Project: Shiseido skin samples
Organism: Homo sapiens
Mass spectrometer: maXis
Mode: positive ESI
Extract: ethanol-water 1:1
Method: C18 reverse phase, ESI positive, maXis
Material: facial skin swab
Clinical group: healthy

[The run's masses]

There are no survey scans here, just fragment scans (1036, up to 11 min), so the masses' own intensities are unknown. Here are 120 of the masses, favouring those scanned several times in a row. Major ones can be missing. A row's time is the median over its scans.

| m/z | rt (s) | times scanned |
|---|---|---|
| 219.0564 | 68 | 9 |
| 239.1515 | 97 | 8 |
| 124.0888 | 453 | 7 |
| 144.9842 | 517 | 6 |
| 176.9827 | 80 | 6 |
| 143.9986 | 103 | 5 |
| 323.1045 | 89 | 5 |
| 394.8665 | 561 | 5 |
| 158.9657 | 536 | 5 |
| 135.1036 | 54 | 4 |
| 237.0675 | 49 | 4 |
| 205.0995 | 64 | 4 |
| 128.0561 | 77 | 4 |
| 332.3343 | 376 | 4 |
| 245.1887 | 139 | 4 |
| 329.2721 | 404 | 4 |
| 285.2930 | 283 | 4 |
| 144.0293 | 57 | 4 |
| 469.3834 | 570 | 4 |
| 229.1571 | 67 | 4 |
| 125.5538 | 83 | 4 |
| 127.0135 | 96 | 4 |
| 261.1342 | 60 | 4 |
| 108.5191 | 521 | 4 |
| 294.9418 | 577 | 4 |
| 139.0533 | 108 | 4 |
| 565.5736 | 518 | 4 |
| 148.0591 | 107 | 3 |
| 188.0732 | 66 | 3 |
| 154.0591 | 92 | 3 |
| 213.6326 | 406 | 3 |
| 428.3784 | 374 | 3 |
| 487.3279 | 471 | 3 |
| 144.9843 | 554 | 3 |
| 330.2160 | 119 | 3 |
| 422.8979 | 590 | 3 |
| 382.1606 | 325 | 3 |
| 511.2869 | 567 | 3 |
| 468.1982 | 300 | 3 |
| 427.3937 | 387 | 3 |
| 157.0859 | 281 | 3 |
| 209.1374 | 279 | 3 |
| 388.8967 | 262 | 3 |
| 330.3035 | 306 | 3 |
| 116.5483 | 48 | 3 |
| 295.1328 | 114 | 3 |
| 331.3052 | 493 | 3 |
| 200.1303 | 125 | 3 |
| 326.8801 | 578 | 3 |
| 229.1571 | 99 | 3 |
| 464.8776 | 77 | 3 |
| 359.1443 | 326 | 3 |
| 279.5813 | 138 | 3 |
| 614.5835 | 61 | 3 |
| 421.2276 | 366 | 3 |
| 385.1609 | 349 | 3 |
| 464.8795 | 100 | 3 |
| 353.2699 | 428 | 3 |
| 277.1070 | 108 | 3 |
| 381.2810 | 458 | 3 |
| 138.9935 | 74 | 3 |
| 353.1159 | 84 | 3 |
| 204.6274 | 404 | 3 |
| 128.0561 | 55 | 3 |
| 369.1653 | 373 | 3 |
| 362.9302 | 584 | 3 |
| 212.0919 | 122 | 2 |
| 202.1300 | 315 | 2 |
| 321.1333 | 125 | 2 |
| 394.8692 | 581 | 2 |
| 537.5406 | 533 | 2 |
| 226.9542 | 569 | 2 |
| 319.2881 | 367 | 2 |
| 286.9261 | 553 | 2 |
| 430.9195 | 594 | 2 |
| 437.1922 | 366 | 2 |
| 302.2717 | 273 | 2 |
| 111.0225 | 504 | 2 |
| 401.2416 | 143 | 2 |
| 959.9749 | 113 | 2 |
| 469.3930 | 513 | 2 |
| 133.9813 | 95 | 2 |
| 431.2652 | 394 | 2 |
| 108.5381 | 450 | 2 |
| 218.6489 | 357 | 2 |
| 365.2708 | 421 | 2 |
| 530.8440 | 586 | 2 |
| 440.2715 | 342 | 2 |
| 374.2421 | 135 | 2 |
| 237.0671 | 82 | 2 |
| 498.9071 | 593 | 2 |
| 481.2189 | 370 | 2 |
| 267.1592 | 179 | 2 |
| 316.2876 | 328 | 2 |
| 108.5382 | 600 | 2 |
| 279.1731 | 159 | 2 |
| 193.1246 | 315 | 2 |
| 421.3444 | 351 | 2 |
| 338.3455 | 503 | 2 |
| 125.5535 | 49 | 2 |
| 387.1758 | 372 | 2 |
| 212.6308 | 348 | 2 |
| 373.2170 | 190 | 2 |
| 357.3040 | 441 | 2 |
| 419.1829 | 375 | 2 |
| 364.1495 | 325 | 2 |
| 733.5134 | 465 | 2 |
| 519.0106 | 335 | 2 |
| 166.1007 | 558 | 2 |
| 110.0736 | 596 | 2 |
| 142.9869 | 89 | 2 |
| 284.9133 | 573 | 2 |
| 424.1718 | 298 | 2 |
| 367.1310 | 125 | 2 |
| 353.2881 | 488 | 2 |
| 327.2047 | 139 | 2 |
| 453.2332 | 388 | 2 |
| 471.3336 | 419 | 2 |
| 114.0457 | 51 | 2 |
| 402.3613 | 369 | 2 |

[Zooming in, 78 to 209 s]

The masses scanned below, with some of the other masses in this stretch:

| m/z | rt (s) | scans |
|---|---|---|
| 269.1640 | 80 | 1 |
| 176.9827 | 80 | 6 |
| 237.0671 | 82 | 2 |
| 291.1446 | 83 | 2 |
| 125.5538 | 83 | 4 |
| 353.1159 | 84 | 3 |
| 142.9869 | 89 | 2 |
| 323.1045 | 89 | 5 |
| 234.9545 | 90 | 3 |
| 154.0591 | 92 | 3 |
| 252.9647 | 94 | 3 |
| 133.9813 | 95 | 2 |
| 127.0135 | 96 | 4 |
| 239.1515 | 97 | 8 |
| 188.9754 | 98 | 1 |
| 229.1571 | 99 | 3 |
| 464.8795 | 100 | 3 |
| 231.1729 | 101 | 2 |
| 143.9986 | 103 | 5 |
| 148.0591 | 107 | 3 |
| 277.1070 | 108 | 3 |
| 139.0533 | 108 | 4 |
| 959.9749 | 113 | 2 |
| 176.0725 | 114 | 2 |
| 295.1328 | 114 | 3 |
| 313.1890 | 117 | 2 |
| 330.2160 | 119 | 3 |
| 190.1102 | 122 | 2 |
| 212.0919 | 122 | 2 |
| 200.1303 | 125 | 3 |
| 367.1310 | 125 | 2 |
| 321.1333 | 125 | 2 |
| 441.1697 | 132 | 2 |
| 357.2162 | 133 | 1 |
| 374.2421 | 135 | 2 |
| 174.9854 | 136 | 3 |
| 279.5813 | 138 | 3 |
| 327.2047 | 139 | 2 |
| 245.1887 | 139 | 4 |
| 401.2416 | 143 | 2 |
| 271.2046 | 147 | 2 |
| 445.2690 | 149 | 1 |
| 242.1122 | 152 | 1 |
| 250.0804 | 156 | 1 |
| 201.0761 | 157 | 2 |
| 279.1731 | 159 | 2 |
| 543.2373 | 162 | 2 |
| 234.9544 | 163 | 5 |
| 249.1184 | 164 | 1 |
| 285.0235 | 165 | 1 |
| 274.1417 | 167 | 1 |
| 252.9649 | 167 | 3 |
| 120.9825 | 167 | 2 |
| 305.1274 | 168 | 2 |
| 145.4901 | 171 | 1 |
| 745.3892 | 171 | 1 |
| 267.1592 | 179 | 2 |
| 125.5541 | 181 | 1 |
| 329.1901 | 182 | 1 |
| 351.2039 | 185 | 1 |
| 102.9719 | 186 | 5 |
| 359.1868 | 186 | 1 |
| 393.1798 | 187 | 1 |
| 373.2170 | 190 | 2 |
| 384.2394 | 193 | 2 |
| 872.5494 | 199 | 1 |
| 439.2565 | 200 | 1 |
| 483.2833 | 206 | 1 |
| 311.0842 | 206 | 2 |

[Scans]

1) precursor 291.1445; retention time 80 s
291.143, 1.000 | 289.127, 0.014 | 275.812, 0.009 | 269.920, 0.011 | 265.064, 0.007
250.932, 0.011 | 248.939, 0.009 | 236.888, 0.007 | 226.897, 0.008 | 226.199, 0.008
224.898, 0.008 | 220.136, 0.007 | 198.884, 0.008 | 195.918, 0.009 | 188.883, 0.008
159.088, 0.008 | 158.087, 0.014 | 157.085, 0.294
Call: Tentative composition C11H24NaO7+. This ion alone may not settle the call. (p = 0.69)

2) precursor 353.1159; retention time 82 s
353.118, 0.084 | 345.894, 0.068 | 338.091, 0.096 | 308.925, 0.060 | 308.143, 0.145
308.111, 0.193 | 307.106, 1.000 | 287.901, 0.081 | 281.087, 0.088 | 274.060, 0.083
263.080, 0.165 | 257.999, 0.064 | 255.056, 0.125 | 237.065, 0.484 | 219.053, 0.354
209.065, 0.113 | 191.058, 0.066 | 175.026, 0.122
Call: Tentative composition C19H17N2O5+. A better scan would help confirm this. (p = 0.72).
Assigned peaks:
- 307.106 = C18H15N2O3+
- 263.080 = C16H11N2O2+
- 237.065 = C14H9N2O2+

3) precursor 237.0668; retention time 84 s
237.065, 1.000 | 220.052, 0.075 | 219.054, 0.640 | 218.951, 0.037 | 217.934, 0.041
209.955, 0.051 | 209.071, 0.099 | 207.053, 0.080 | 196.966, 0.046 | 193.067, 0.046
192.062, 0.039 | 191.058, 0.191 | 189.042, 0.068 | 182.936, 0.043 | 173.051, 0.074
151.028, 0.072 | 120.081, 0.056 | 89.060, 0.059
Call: Tentative composition C14H9N2O2+. A better scan would help confirm this. (p = 0.82).
Assigned peaks:
- 237.065 = precursor
- 209.071 = C13H9N2O+
- 191.058 = C13H7N2+

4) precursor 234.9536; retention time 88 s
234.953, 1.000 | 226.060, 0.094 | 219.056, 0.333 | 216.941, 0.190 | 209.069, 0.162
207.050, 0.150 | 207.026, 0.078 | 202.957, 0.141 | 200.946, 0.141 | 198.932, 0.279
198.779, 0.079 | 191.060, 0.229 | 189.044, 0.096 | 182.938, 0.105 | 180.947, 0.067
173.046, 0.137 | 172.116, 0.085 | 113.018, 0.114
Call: Likely inorganic or metal-containing ion. A better scan would help confirm this. (p = 0.72)

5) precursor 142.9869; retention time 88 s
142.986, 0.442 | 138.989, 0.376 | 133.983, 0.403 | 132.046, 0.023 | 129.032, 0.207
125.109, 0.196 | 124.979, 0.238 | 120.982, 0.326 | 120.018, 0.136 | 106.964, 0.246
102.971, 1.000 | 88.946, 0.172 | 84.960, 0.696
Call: Likely inorganic or metal-containing ion. (p = 0.80)

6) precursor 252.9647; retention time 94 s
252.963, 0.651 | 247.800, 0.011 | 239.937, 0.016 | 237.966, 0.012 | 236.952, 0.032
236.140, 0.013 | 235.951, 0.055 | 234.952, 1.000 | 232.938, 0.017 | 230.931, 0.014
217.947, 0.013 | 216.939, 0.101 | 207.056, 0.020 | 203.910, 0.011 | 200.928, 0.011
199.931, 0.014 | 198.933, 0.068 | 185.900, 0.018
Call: Likely inorganic or metal-containing ion. (p = 0.80)

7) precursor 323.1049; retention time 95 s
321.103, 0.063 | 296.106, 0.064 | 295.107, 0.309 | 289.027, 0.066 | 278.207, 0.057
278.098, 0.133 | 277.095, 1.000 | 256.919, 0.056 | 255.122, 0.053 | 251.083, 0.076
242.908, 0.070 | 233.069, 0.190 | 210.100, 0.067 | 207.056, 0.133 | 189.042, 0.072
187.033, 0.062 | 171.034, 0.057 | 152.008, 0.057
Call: Likely formula C18H14N2O4 ([M+H]+, ion C18H15N2O4+). A better scan would help confirm this. (p = 0.70).
Assigned peaks:
- 295.107 = C17H15N2O3+
- 277.095 = C17H13N2O2+
- 251.083 = C15H11N2O2+
- 233.069 = C15H9N2O+
- 207.056 = C13H7N2O+
Chance of each structure for C18H14N2O4 [M+H]+:
- CC(C(=O)O)N1C(=O)c2ccccc2N2C(=O)c3ccccc3C21 (in silico): 0.12
- other: 0.88

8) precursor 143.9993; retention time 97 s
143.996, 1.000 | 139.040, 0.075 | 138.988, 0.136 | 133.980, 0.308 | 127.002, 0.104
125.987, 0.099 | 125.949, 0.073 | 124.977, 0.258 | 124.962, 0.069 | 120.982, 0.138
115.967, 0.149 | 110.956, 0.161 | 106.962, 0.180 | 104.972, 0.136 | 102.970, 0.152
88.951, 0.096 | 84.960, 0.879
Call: Likely inorganic or metal-containing ion. (p = 0.80)

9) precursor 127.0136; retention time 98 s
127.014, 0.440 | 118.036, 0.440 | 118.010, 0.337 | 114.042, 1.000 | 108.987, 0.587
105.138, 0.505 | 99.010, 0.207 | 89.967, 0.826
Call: Likely inorganic or metal-containing ion. A better scan would help confirm this. (p = 0.67)

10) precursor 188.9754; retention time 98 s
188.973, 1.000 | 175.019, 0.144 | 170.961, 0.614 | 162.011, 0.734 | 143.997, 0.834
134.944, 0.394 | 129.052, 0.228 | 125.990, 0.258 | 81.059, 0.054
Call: Likely inorganic or metal-containing ion. A better scan would help confirm this. (p = 0.76)

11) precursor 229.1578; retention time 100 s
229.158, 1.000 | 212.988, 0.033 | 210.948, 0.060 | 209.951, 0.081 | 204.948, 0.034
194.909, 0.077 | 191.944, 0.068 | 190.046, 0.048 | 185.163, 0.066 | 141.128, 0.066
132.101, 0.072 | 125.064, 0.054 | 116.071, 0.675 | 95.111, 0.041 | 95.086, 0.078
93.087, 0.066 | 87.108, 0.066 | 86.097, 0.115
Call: Likely formula C11H20N2O3 ([M+H]+, ion C11H21N2O3+). (p = 0.92). Likely class: Carboxylic acids and derivatives. A better scan would help confirm this.
Assigned peaks:
- 229.158 = precursor
- 141.128 = C9H17O+
- 132.101 = C6H14NO2+
- 116.071 = C5H10NO2+
- 95.086 = C7H11+
- 86.097 = C5H12N+

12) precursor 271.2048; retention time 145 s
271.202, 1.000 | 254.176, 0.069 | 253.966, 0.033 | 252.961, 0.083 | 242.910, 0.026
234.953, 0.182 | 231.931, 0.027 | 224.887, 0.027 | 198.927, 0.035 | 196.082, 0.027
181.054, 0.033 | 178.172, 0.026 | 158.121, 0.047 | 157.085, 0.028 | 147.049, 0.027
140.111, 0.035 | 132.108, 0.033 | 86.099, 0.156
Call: Tentative composition C14H27N2O3+. A better scan would help confirm this.

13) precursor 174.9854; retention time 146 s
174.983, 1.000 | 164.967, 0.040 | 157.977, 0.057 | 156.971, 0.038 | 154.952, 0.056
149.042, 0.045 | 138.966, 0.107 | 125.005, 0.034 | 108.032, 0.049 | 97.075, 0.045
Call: Likely inorganic or metal-containing ion. A better scan would help confirm this. (p = 0.75)

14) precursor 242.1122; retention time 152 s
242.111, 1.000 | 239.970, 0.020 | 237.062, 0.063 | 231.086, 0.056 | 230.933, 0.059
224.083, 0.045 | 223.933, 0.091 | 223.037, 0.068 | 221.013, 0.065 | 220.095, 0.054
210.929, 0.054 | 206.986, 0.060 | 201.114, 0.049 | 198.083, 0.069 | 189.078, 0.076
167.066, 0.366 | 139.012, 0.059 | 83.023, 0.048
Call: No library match. Formula: undetermined. Fragments with one fitting formula: 139.012 C5H3N2O3+, 83.023 C3H3N2O+.

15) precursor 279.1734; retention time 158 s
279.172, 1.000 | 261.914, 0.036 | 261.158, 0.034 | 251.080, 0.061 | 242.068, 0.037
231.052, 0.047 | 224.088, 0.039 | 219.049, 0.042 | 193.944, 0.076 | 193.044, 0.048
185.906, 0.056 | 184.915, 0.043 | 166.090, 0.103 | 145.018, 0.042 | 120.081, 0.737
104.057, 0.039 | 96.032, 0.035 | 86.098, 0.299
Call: Tentative composition C15H23N2O3+. (p = 0.90). Likely class: Carboxylic acids and derivatives. A better scan would help confirm this.
Assigned peaks:
- 279.172 = precursor
- 261.158 = C15H21N2O2+
- 120.081 = C8H10N+
- 86.098 = C5H12N+
Chance of each structure for C15H22N2O3 [M+H]+:
- H-Leu-Phe-OH, CC(C)CC(N)C(=O)NC(Cc1ccccc1)C(=O)O: 0.13
- H-Ile-Phe, CCC(C)C(N)C(=O)NC(Cc1ccccc1)C(=O)O: 0.08
- other: 0.79

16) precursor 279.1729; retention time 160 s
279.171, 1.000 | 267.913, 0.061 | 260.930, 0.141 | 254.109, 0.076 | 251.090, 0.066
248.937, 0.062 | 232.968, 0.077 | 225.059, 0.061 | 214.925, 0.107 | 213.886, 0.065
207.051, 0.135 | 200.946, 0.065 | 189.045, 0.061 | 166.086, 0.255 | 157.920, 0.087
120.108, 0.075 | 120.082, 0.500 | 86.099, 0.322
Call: Composition C15H23N2O3+; not identified further. A better scan would help confirm this.

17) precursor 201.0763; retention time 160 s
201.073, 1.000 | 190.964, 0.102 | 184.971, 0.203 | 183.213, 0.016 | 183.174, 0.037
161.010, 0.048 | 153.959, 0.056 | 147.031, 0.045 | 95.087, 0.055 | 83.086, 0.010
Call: Likely inorganic or metal-containing ion. A better scan would help confirm this. (p = 0.78)

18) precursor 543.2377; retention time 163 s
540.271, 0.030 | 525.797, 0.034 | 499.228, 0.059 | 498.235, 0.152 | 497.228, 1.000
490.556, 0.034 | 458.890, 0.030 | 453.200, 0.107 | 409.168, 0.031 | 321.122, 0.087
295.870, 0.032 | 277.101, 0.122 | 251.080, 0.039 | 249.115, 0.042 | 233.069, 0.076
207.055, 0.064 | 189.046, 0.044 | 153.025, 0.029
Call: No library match. Ranked ion formulas (unconfirmed): C28H35N2O9+, score 0.19; C25H39N2O9S+, score 0.12. Precursor loses CH2O2 to 497.228.

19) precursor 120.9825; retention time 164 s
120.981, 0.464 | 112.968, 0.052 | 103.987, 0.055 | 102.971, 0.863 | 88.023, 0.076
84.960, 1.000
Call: Likely inorganic or metal-containing ion. A better scan would help confirm this. (p = 0.65)

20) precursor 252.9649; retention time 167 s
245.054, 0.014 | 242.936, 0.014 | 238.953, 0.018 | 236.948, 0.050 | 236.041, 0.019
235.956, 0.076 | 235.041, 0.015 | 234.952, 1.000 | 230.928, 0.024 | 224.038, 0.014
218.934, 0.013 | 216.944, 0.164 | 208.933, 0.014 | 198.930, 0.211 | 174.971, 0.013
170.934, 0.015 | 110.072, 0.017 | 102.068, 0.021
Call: Likely inorganic or metal-containing ion. (p = 0.80)

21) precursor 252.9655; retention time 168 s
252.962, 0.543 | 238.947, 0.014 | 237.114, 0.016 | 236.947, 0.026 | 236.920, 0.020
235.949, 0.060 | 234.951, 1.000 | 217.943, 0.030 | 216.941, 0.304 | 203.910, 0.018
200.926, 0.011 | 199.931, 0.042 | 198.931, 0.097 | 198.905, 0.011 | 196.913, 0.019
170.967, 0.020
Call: Likely inorganic or metal-containing ion. (p = 0.80)

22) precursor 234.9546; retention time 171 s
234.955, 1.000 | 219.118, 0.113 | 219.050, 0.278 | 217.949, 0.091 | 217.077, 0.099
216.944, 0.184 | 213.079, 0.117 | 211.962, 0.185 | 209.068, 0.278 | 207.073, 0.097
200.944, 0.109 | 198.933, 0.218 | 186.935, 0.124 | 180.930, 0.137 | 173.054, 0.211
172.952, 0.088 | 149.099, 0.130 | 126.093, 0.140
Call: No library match. Formula: undetermined. Precursor loses H2O to 216.944, 2 H2O to 198.933.

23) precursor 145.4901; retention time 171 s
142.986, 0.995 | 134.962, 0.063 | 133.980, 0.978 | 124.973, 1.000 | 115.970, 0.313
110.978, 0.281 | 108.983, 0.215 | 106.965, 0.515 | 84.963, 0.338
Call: Likely inorganic or metal-containing ion. (p = 0.80)

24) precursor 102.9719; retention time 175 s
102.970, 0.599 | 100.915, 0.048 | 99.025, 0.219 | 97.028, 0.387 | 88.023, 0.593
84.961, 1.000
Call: Likely inorganic or metal-containing ion. A better scan would help confirm this. (p = 0.66)

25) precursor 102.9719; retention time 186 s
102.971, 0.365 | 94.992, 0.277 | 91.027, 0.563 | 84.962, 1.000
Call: Likely inorganic or metal-containing ion. A better scan would help confirm this. (p = 0.78)

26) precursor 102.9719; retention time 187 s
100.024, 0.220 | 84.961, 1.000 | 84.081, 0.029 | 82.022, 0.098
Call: Likely inorganic or metal-containing ion. A better scan would help confirm this. (p = 0.77)

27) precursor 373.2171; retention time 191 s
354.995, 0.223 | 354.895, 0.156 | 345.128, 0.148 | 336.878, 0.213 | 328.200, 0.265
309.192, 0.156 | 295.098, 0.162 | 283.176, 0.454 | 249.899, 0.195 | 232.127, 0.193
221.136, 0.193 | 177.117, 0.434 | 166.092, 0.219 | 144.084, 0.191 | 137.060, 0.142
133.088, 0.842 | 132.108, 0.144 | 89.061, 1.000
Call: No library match. Formula: undetermined. Fragments with one fitting formula: 89.061 C4H9O2+. Commonly read as 89.061 (polyethylene glycol unit), though other structures fit.

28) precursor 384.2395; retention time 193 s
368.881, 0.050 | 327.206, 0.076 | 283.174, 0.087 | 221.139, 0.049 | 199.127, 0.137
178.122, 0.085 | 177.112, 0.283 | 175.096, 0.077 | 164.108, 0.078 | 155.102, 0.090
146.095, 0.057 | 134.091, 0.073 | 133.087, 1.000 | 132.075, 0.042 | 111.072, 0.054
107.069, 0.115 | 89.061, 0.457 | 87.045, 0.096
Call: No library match. Formula: undetermined. Fragments with one fitting formula: 107.069 C4H11O3+, 89.061 C4H9O2+, 87.045 C4H7O2+. Commonly read as 89.061 (polyethylene glycol unit), though other structures fit.

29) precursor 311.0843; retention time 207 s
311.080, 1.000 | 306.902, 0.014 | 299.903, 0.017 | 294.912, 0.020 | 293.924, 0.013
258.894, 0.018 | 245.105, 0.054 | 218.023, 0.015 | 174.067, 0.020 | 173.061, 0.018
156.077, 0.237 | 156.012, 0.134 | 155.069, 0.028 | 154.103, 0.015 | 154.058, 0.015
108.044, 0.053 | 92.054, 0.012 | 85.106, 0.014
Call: [M+H]+ of C12H14N4O4S; best candidate, uncertain: Sulfadimethoxine, COc1cc(NS(=O)(=O)c2ccc(N)cc2)nc(OC)n1. (p = 0.59).
Assigned peaks:
- 311.080 = precursor
- 245.105 = C12H13N4O2+
- 218.023 = C6H8N3O4S+
- 174.067 = C9H8N3O+
- 156.077 = C6H10N3O2+
- 156.012 = C6H6NO2S+
- 155.069 = C8H11O3+
- 108.044 = C6H6NO+
- 92.054 = C3H10NS+
Chance of each structure for C12H14N4O4S [M+H]+:
- Sulfadimethoxine, COc1cc(NS(=O)(=O)c2ccc(N)cc2)nc(OC)n1: 0.59
- Sulfadoxine, COc1ncnc(NS(=O)(=O)c2ccc(N)cc2)c1OC: 0.16
- sulphamoprine, COc1cc(OC)nc(NS(=O)(=O)c2ccc(N)cc2)n1: 0.14
- other: 0.11

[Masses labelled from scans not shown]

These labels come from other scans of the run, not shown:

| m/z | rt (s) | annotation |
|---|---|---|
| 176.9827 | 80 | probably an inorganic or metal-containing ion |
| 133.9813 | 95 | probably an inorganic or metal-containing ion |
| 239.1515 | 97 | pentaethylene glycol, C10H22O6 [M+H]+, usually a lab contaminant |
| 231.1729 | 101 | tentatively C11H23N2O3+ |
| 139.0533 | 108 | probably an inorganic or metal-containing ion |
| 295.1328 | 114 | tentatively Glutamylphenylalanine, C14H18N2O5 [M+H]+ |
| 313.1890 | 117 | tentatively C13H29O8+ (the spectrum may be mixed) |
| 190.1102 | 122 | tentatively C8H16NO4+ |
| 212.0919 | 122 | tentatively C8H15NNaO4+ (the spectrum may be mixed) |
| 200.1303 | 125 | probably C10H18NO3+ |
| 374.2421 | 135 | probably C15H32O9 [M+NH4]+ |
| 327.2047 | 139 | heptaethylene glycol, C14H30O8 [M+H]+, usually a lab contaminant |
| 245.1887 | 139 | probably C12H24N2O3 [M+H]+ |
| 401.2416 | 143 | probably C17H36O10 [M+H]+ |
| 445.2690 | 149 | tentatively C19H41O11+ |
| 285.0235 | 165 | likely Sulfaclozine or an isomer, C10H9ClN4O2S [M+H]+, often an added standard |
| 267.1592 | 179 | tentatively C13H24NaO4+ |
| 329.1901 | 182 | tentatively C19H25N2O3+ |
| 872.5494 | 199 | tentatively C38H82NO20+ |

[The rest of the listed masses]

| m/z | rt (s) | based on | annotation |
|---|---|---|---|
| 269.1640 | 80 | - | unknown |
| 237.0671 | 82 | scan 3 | tentatively C14H9N2O2+ |
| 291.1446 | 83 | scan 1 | tentatively C11H24NaO7+ |
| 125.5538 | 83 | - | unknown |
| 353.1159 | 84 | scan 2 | tentatively C19H17N2O5+ |
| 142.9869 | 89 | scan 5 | probably an inorganic or metal-containing ion |
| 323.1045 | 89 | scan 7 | probably C18H14N2O4 [M+H]+ |
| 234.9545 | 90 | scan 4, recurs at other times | probably an inorganic or metal-containing ion (perhaps background, or a peak's tail) |
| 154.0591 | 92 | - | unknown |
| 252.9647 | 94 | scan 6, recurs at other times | probably an inorganic or metal-containing ion (perhaps background, or a peak's tail) |
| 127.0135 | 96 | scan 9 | probably an inorganic or metal-containing ion |
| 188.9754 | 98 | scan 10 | probably an inorganic or metal-containing ion |
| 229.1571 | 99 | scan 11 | probably C11H20N2O3 [M+H]+ |
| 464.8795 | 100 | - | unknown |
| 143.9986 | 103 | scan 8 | probably an inorganic or metal-containing ion |
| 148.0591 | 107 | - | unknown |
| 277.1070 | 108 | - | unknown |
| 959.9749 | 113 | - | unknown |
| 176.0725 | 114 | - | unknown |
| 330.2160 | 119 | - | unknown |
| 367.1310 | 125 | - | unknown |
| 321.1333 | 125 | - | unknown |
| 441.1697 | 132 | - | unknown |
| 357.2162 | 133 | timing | probably [M+H]+ of the molecule that gives 374.2421 (C15H32O9) |
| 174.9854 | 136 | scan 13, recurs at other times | probably an inorganic or metal-containing ion (perhaps background, or a peak's tail) |
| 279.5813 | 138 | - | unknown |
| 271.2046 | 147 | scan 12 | tentatively C14H27N2O3+ |
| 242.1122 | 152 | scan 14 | unknown |
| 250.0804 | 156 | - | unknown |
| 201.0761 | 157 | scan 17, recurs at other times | probably an inorganic or metal-containing ion (perhaps background, or a peak's tail) |
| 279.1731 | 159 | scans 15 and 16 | tentatively C15H23N2O3+ |
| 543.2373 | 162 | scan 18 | unknown |
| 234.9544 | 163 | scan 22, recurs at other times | unknown (perhaps background, or a peak's tail) |
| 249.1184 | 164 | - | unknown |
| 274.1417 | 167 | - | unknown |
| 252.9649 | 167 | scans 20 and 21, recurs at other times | probably an inorganic or metal-containing ion (perhaps background, or a peak's tail) |
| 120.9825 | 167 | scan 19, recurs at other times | probably an inorganic or metal-containing ion (perhaps background, or a peak's tail) |
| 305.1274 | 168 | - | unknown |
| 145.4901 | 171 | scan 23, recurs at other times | probably an inorganic or metal-containing ion (perhaps background, or a peak's tail) |
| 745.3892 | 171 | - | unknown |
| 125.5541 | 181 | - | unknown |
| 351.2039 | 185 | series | probably a PEG-type polymer or detergent, one of a series with steps of C2H4O |
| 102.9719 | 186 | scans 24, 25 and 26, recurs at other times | probably an inorganic or metal-containing ion (perhaps background, or a peak's tail) |
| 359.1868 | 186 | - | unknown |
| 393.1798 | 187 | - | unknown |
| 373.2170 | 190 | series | probably a PEG-type polymer or detergent, one of a series with steps of C2H4O |
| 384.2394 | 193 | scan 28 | unknown |
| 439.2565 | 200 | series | probably a PEG-type polymer or detergent, one of a series with steps of C2H4O |
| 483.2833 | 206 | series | probably a PEG-type polymer or detergent, one of a series with steps of C2H4O |
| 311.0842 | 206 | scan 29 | tentatively Sulfadimethoxine, C12H14N4O4S [M+H]+, often an added standard |

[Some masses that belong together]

- At 135 s, 2 masses probably come from one molecule, C15H32O9: 374.2421 [M+NH4]+ and 357.2162 [M+H]+.